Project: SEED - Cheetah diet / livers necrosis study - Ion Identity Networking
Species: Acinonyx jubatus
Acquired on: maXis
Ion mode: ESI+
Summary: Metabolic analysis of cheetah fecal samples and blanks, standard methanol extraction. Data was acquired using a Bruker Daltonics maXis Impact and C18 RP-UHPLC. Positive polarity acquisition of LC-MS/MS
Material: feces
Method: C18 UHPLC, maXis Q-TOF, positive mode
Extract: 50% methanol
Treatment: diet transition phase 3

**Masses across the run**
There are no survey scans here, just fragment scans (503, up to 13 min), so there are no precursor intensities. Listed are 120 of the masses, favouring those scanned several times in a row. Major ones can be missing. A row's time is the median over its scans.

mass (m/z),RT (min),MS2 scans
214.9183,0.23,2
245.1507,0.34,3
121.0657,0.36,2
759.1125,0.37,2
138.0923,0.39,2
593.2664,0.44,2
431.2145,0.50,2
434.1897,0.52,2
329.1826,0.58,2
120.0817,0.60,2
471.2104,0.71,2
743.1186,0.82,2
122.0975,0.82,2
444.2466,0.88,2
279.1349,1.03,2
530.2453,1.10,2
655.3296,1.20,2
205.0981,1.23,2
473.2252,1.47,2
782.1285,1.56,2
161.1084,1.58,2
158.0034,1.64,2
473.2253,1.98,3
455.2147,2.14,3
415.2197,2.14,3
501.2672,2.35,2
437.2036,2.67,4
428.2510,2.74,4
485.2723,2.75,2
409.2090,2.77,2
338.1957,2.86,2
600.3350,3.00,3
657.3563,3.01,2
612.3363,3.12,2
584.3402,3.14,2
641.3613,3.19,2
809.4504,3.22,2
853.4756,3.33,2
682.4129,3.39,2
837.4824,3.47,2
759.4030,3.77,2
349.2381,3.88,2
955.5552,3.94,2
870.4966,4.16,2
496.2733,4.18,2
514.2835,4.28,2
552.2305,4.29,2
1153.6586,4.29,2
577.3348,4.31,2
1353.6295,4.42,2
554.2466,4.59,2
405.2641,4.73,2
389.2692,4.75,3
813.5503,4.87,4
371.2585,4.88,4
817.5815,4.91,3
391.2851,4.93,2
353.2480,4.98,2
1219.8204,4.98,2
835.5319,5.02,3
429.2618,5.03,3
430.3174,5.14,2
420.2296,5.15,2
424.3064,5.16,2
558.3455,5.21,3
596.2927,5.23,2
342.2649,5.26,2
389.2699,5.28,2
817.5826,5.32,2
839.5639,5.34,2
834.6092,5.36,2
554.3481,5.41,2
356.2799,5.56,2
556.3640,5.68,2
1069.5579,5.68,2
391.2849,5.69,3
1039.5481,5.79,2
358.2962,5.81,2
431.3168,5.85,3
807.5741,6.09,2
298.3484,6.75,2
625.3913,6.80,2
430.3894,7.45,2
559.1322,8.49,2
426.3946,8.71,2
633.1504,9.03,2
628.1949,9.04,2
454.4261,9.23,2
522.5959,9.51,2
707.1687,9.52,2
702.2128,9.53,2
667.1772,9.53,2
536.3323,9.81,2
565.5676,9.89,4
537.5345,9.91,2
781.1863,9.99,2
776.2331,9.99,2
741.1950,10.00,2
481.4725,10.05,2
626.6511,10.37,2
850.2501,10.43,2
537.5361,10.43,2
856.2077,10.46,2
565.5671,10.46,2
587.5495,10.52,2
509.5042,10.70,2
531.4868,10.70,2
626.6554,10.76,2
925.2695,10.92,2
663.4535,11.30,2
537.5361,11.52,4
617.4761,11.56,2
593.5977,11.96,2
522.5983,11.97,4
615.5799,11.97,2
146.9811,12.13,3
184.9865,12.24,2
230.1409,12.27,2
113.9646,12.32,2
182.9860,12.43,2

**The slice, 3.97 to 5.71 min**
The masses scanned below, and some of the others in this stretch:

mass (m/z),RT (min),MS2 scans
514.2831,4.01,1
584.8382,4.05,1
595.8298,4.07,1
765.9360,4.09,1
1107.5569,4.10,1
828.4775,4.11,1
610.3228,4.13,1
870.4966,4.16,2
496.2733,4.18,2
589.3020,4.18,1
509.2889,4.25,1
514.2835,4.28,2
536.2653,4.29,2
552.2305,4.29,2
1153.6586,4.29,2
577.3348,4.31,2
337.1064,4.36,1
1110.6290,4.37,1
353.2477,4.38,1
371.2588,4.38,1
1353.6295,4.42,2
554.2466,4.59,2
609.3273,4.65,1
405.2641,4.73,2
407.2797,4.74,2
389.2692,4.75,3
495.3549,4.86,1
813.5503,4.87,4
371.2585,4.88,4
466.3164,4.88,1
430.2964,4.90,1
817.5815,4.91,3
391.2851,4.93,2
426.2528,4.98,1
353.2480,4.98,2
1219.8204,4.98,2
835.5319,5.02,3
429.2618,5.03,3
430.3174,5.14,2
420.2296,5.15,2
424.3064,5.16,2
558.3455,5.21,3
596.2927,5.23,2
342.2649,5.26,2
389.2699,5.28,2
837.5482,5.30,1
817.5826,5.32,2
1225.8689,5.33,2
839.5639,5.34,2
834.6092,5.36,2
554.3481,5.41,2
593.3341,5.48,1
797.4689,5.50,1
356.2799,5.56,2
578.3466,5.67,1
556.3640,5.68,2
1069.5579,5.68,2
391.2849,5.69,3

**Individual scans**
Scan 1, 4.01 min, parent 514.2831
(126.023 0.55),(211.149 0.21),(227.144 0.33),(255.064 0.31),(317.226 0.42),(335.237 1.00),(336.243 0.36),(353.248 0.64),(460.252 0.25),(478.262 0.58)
[M+H]+ of C26H43NO7S; best candidate, uncertain: 7-oxo-taurodeoxycholate, CC(CCC(=O)NCCS(=O)(=O)O)C1CCC2C3C(=O)CC4CC(O)CCC4(C)C3CC(O)C12C. Likely class: Steroids and steroid derivatives.
Ranked candidates for C26H43NO7S [M+H]+:
7-oxo-taurodeoxycholate, CC(CCC(=O)NCCS(=O)(=O)O)C1CCC2C3C(=O)CC4CC(O)CCC4(C)C3CC(O)C12C, p=0.67
something else, p=0.33
Annotated peaks:
353.248 C24H33O2+
335.237 C24H31O+
227.144 C16H19O+
211.149 C16H19+
126.023 C2H8NO3S+

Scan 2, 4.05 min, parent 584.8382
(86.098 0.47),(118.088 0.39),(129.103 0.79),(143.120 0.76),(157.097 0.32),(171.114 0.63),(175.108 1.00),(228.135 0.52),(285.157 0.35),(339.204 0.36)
By mass alone: 143.120 C7H15N2O+, 118.088 C5H12NO2+, 86.098 C5H12N+. Commonly read as 86.098 (leucine or isoleucine immonium), though other structures fit. No formula scored well. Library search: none.

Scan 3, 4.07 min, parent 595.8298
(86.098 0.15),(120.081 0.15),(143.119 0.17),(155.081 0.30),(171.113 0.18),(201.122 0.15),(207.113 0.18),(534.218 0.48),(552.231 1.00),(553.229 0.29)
By mass alone: 143.119 C7H15N2O+, 120.081 C8H10N+. Commonly read as 120.081 (phenylalanine immonium), though other structures fit. No formula scored well. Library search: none.

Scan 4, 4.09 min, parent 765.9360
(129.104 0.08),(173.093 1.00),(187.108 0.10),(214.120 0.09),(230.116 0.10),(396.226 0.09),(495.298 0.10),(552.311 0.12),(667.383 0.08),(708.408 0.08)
By mass alone: 173.093 C7H13N2O3+. No formula scored well. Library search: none.

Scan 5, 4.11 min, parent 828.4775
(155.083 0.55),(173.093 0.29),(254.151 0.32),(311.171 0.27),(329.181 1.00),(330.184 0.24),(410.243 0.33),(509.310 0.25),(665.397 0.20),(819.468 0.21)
By mass alone: 173.093 C7H13N2O3+. No formula scored well. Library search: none.

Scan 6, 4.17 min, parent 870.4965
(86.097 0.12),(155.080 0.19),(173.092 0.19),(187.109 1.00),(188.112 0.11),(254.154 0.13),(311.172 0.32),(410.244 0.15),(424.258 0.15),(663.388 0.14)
By mass alone: 86.097 C5H12N+. No formula scored well. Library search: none.

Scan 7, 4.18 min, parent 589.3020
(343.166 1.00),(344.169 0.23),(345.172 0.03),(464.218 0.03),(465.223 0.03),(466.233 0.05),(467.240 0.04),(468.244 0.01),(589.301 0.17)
[M+H]+ of C33H40N4O6; best candidate, uncertain: C=CC1=C(C)C(CC2=NC(=Cc3[nH]c(CC4NC(=O)C(C)=C4CC)c(C)c3CCC(=O)O)C(CCC(=O)O)=C2C)NC1=O. Likely class: Tetrapyrroles and derivatives.
Ranked candidates for C33H40N4O6 [M+H]+:
C=CC1=C(C)C(CC2=NC(=Cc3[nH]c(CC4NC(=O)C(C)=C4CC)c(C)c3CCC(=O)O)C(CCC(=O)O)=C2C)NC1=O, p=0.55
something else, p=0.45
Annotated peaks:
589.301 precursor
343.166 C19H23N2O4+

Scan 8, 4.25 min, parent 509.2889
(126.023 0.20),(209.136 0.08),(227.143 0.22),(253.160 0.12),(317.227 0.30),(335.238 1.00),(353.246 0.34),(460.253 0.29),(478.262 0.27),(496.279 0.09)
Ion C23H45N2O8S+, likely [M+H]+ of C23H44N2O8S; structure open. This scan alone may not settle the call.
Ranked candidates for C23H44N2O8S [M+H]+:
C[N+](C)(C)CC(CC(=O)[O-])OC(=O)CCCCCCCCCCCCC(=O)NCCS(=O)(=O)O (in silico), p=0.17
something else, p=0.83
Annotated peaks:
353.246 C19H33N2O4+
335.238 C16H35N2O3S+
317.227 C16H33N2O2S+
227.143 C16H19O+
209.136 C13H21S+
126.023 C2H8NO3S+

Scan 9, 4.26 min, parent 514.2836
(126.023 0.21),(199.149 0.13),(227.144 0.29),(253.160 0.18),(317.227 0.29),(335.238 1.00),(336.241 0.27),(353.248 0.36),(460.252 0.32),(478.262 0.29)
[M+H]+ of C26H43NO7S, probably 7-oxo-taurodeoxycholate, CC(CCC(=O)NCCS(=O)(=O)O)C1CCC2C3C(=O)CC4CC(O)CCC4(C)C3CC(O)C12C. Likely class: Steroids and steroid derivatives.
Ranked candidates for C26H43NO7S [M+H]+:
7-oxo-taurodeoxycholate, CC(CCC(=O)NCCS(=O)(=O)O)C1CCC2C3C(=O)CC4CC(O)CCC4(C)C3CC(O)C12C, p=0.70
something else, p=0.30
Annotated peaks:
353.248 C24H33O2+
335.238 C24H31O+
317.227 C24H29+
253.160 C18H21O+
227.144 C16H19O+
199.149 C15H19+
126.023 C2H8NO3S+

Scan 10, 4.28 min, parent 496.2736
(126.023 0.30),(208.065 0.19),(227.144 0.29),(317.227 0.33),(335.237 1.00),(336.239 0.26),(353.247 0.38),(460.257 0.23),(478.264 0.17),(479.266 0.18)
[M+H-H2O]+ of C26H43NO7S; a weak lead is 7-oxo-taurodeoxycholate, CC(CCC(=O)NCCS(=O)(=O)O)C1CCC2C3C(=O)CC4CC(O)CCC4(C)C3CC(O)C12C or something close to it. Likely class: Steroids and steroid derivatives.
Ranked candidates:
7-oxo-taurodeoxycholate, CC(CCC(=O)NCCS(=O)(=O)O)C1CCC2C3C(=O)CC4CC(O)CCC4(C)C3CC(O)C12C as [M+H-H2O]+, p=0.28
CC(CCC(=O)NCCS(=O)(=O)O)C1CCC2C3=CCC4CC(O)CCC4(C)C3CC(=O)C21C as [M+H]+ (in silico), p=0.09
something else, p=0.63
Annotated peaks:
478.264 C26H40NO5S+
460.257 C26H38NO4S+
335.237 C24H31O+
317.227 C24H29+
227.144 C16H19O+
208.065 C7H14NO4S+
126.023 C2H8NO3S+

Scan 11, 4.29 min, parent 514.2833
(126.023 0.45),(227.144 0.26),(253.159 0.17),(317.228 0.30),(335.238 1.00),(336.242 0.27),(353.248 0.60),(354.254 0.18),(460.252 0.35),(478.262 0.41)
[M+H]+ of C26H43NO7S; best candidate, uncertain: 7-oxo-taurodeoxycholate, CC(CCC(=O)NCCS(=O)(=O)O)C1CCC2C3C(=O)CC4CC(O)CCC4(C)C3CC(O)C12C.
Ranked candidates for C26H43NO7S [M+H]+:
7-oxo-taurodeoxycholate, CC(CCC(=O)NCCS(=O)(=O)O)C1CCC2C3C(=O)CC4CC(O)CCC4(C)C3CC(O)C12C, p=0.70
something else, p=0.30
Annotated peaks:
478.262 C26H40NO5S+
353.248 C24H33O2+
335.238 C24H31O+
317.228 C24H29+
253.159 C18H21O+
227.144 C16H19O+
126.023 C2H8NO3S+

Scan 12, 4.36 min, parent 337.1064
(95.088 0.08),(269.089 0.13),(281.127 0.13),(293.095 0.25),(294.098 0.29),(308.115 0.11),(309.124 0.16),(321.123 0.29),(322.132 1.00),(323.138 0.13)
Reads as metal adduct ion.

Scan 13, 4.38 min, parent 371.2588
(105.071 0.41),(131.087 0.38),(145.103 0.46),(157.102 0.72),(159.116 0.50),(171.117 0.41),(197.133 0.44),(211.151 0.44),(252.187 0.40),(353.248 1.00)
Ion C24H35O3+, likely [M+H-2H2O]+ of C24H38O5; structure open. Likely class: Steroids and steroid derivatives.
Ranked candidates for C24H38O5 [M+H-2H2O]+:
CC(CCC(=O)O)C1CCC2C3C(=CC(O)C12C)C1(C)CCC(O)CC1CC3O, p=0.12
CC(CCC(=O)O)C1CCC2C3C(=O)C(O)C4CC(O)CCC4(C)C3CCC12C, p=0.10
CC(CCC(=O)O)C1CCC2C3C(O)C=C4CC(O)CCC4(C)C3C(O)CC12C, p=0.03
something else, p=0.75
Annotated peaks:
353.248 C24H33O2+
197.133 C15H17+
171.117 C13H15+
157.102 C12H13+
145.103 C11H13+
131.087 C10H11+
105.071 C8H9+

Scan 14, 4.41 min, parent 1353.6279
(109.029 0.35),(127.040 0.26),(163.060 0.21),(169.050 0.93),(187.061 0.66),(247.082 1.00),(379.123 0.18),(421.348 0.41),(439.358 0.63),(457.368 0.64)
Ion C63H101O31+, likely [M+H]+ of C63H100O31; structure open. Likely class: Organooxygen compounds.
Ranked candidates for C63H100O31 [M+H]+:
CC(=O)OCC1OC(OC2C(O)COC(OC3C(O)C(C)(C)CC4C5=CCC6C7(C)CCC(OC8OC(C(=O)O)C(O)C(O)C8OC8OC(CO)C(O)C(O)C8OC8OC(CO)C(O)C(O)C8O)C(C)(CO)C7CCC6(C)C5(C)CCC43C)C2O)C(O)C(O)C1OC(C)=O (in silico), p=0.07
CC(=O)OCC1OC(OC2C(O)COC(OC3C(O)C(C)(C)CC4C5=CCC6C7(C)CCC(OC8OC(C(=O)O)C(O)C(O)C8OC8OC(CO)C(O)C(O)C8OC8OC(CO)C(O)C(O)C8O)C(C)(CO)C7CCC6(C)C5(C)CCC43C)C2O)C(O)C(OC(C)=O)C1O (in silico), p=0.05
something else, p=0.88
Annotated peaks:
457.368 C30H49O3+
439.358 C30H47O2+
421.348 C30H45O+
247.082 C10H15O7+
187.061 C8H11O5+
169.050 C8H9O4+
163.060 C6H11O5+
127.040 C6H7O3+
109.029 C6H5O2+

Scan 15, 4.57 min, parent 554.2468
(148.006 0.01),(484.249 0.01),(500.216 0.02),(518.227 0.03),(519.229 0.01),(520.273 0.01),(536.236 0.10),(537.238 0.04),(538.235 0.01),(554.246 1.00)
Mass differences fit 2 H2O to 518.227, 3 H2O to 500.216. No formula scored well. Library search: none.

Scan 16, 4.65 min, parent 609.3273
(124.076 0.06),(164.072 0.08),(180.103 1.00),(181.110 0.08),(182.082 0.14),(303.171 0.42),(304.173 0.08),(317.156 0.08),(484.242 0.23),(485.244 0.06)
Ion C33H45N4O7+, likely [M+H]+ of C33H44N4O7; structure open.
Annotated peaks:
484.242 C30H32N2O4+•
317.156 C22H21O2+
303.171 C17H23N2O3+
182.082 C9H12NO3+
181.110 C8H13N4O+
180.103 C10H14NO2+
164.072 C9H10NO2+
124.076 C7H10NO+

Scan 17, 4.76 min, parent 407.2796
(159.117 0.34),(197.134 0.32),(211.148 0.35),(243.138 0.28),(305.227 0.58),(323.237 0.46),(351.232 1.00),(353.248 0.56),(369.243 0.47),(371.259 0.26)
Composition C24H39O5+; not identified further. Likely class: Steroids and steroid derivatives.
Annotated peaks:
371.259 C24H35O3+
353.248 C24H33O2+
323.237 C23H31O+
305.227 C23H29+
211.148 C16H19+
197.134 C15H17+
159.117 C12H15+

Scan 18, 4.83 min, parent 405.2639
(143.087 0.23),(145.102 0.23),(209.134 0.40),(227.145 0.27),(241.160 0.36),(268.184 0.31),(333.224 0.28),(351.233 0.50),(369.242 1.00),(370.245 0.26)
Composition C24H37O5+; not identified further. Likely class: Steroids and steroid derivatives.
Annotated peaks:
351.233 C24H31O2+
333.224 C24H29O+
268.184 C19H24O+•
241.160 C17H21O+
227.145 C16H19O+
209.134 C16H17+
145.102 C11H13+
143.087 C11H11+

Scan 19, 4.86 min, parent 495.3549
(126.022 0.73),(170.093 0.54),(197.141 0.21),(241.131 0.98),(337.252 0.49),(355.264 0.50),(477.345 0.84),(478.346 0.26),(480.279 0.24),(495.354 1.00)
Ion C26H47N4O5+, likely [M+H]+ of C26H46N4O5; structure open.
Ranked candidates for C26H46N4O5 [M+H]+:
Cn1cncc1CC(NC(=O)CCNC(=O)CCCCCCCCCCCCCCCO)C(=O)O (in silico), p=0.10
CCCCCCCCCCCCCC(O)CC(=O)NCCC(=O)NC(Cc1cncn1C)C(=O)O (in silico), p=0.08
something else, p=0.82
Annotated peaks:
495.354 precursor
477.345 C26H45N4O4+
355.264 C24H35O2+
337.252 C19H33N2O3+
241.131 C10H17N4O3+
197.141 C9H17N4O+
170.093 C7H12N3O2+

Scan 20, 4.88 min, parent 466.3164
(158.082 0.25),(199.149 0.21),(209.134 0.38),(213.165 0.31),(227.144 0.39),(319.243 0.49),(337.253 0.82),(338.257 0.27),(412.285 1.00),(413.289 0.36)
Level 2: glycocholic acid | C26H43NO6 | [M+H]+ | CC(CCC(=O)NCC(=O)O)C1CCC2C3C(O)CC4CC(O)CCC4(C)C3CC(O)C12C.
Annotated peaks:
412.285 C26H38NO3+
337.253 C24H33O+
319.243 C24H31+
227.144 C16H19O+
213.165 C16H21+
209.134 C16H17+
199.149 C15H19+
158.082 C7H12NO3+ from *C(C)CCC(=O)NCC(=O)O

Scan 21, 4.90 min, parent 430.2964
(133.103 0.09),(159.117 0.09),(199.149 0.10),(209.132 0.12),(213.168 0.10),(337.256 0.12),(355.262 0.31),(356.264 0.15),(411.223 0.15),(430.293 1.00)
Appears at about the same time as scan 20, and the two masses fit one molecule, C26H43NO6, as [M+H]+ there and [M+H-2H2O]+ here. Without that clue: By mass alone: 159.117 C12H15+. No formula scored well. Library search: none.

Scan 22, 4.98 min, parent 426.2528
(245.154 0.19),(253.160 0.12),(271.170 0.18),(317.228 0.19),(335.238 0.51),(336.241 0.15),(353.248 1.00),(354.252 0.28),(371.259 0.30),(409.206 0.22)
No formula scored well. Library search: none.

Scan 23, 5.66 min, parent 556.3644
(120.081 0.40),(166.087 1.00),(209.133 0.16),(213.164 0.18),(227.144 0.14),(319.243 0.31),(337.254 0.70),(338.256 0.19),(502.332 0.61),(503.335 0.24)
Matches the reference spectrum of Phe-CA. Formula C33H49NO6, ion [M+H]+, structure CC(CCC(=O)NC(Cc1ccccc1)C(=O)O)C1CCC2C3C(O)CC4CC(O)CCC4(C)C3CC(O)C12C. Isomers are not excluded.
Annotated peaks:
337.254 C24H33O+
319.243 C24H31+
227.144 C16H19O+
213.164 C16H21+
209.133 C16H17+
166.087 C9H12NO2+ from *NC(Cc1ccccc1)C(=O)O
120.081 C8H10N+ phenylalanine immonium

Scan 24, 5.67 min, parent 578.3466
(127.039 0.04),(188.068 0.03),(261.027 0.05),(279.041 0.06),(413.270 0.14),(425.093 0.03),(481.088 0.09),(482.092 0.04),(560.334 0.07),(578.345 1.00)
Comes out with scan 23, and the two masses fit one molecule, C33H49NO6, as [M+H]+ there and [M+Na]+ here. Likely Phe-CA, CC(CCC(=O)NC(Cc1ccccc1)C(=O)O)C1CCC2C3C(O)CC4CC(O)CCC4(C)C3CC(O)C12C or a close isomer (C33H49NO6, [M+Na]+).

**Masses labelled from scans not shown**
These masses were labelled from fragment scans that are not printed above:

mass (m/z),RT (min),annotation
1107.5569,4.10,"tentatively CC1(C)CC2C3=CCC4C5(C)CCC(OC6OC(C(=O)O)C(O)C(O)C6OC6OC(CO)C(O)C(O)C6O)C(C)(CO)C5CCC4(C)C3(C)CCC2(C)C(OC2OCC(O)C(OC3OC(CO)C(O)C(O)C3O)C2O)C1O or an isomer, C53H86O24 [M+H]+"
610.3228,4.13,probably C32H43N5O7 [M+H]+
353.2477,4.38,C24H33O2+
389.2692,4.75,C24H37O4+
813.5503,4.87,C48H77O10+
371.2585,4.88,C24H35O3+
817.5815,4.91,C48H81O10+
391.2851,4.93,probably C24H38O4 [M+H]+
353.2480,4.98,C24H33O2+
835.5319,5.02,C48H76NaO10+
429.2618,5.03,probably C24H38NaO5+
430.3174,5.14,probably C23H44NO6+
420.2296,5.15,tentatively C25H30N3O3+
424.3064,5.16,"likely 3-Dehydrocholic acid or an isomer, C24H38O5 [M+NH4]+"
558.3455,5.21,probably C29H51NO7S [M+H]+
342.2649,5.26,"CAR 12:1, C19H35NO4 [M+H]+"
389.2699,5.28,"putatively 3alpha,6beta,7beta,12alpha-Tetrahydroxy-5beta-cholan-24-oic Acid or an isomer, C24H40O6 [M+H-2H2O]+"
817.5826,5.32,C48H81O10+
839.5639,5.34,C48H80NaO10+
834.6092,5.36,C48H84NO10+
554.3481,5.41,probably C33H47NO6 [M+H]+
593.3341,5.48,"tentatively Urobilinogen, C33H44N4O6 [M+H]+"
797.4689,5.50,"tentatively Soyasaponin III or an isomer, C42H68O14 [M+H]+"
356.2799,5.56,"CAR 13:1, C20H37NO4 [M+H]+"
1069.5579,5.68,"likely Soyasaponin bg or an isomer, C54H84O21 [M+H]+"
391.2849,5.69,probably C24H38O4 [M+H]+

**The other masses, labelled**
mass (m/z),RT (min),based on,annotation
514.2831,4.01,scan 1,"tentatively 7-oxo-taurodeoxycholate, C26H43NO7S [M+H]+"
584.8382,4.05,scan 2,unknown
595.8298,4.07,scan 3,unknown
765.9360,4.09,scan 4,unknown
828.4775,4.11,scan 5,unknown
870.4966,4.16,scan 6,unknown
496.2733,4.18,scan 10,"tentatively 7-oxo-taurodeoxycholate or an isomer, C26H43NO7S [M+H-H2O]+"
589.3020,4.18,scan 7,"tentatively C=CC1=C(C)C(CC2=NC(=Cc3[nH]c(CC4NC(=O)C(C)=C4CC)c(C)c3CCC(=O)O)C(CCC(=O)O)=C2C)NC1=O, C33H40N4O6 [M+H]+"
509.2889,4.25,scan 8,probably C23H44N2O8S [M+H]+
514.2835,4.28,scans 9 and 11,"likely 7-oxo-taurodeoxycholate, C26H43NO7S [M+H]+"
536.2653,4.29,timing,probably [M+Na]+ of the molecule that gives 514.2835 (likely 7-oxo-taurodeoxycholate)
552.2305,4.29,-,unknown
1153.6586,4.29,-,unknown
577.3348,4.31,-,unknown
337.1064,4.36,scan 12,probably a metal adduct ion
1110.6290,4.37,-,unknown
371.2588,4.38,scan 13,probably C24H38O5 [M+H-2H2O]+
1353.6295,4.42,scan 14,probably C63H100O31 [M+H]+
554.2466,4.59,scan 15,unknown
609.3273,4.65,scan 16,probably C33H44N4O7 [M+H]+
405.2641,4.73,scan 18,C24H37O5+
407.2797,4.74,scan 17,C24H39O5+
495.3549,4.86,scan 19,probably C26H46N4O5 [M+H]+
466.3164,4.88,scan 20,"putatively glycocholic acid, C26H43NO6 [M+H]+"
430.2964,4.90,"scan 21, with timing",probably [M+H-2H2O]+ of the molecule that gives 466.3164 (putatively glycocholic acid)
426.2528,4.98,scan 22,unknown
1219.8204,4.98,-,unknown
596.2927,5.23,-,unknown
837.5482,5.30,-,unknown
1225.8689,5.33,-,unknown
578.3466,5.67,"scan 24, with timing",probably [M+Na]+ of the molecule that gives 556.3640 (putatively Phe-CA)
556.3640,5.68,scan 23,"putatively Phe-CA, C33H49NO6 [M+H]+"

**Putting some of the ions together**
- At 4.28 min, 2 masses probably come from one molecule, likely 7-oxo-taurodeoxycholate (C26H43NO7S): 514.2835 [M+H]+ and 536.2653 [M+Na]+.
- At 4.88 min, 2 masses probably come from one molecule, putatively glycocholic acid (C26H43NO6): 466.3164 [M+H]+ and 430.2964 [M+H-2H2O]+.
- At 5.68 min, 2 masses probably come from one molecule, putatively Phe-CA (C33H49NO6): 556.3640 [M+H]+ and 578.3466 [M+Na]+.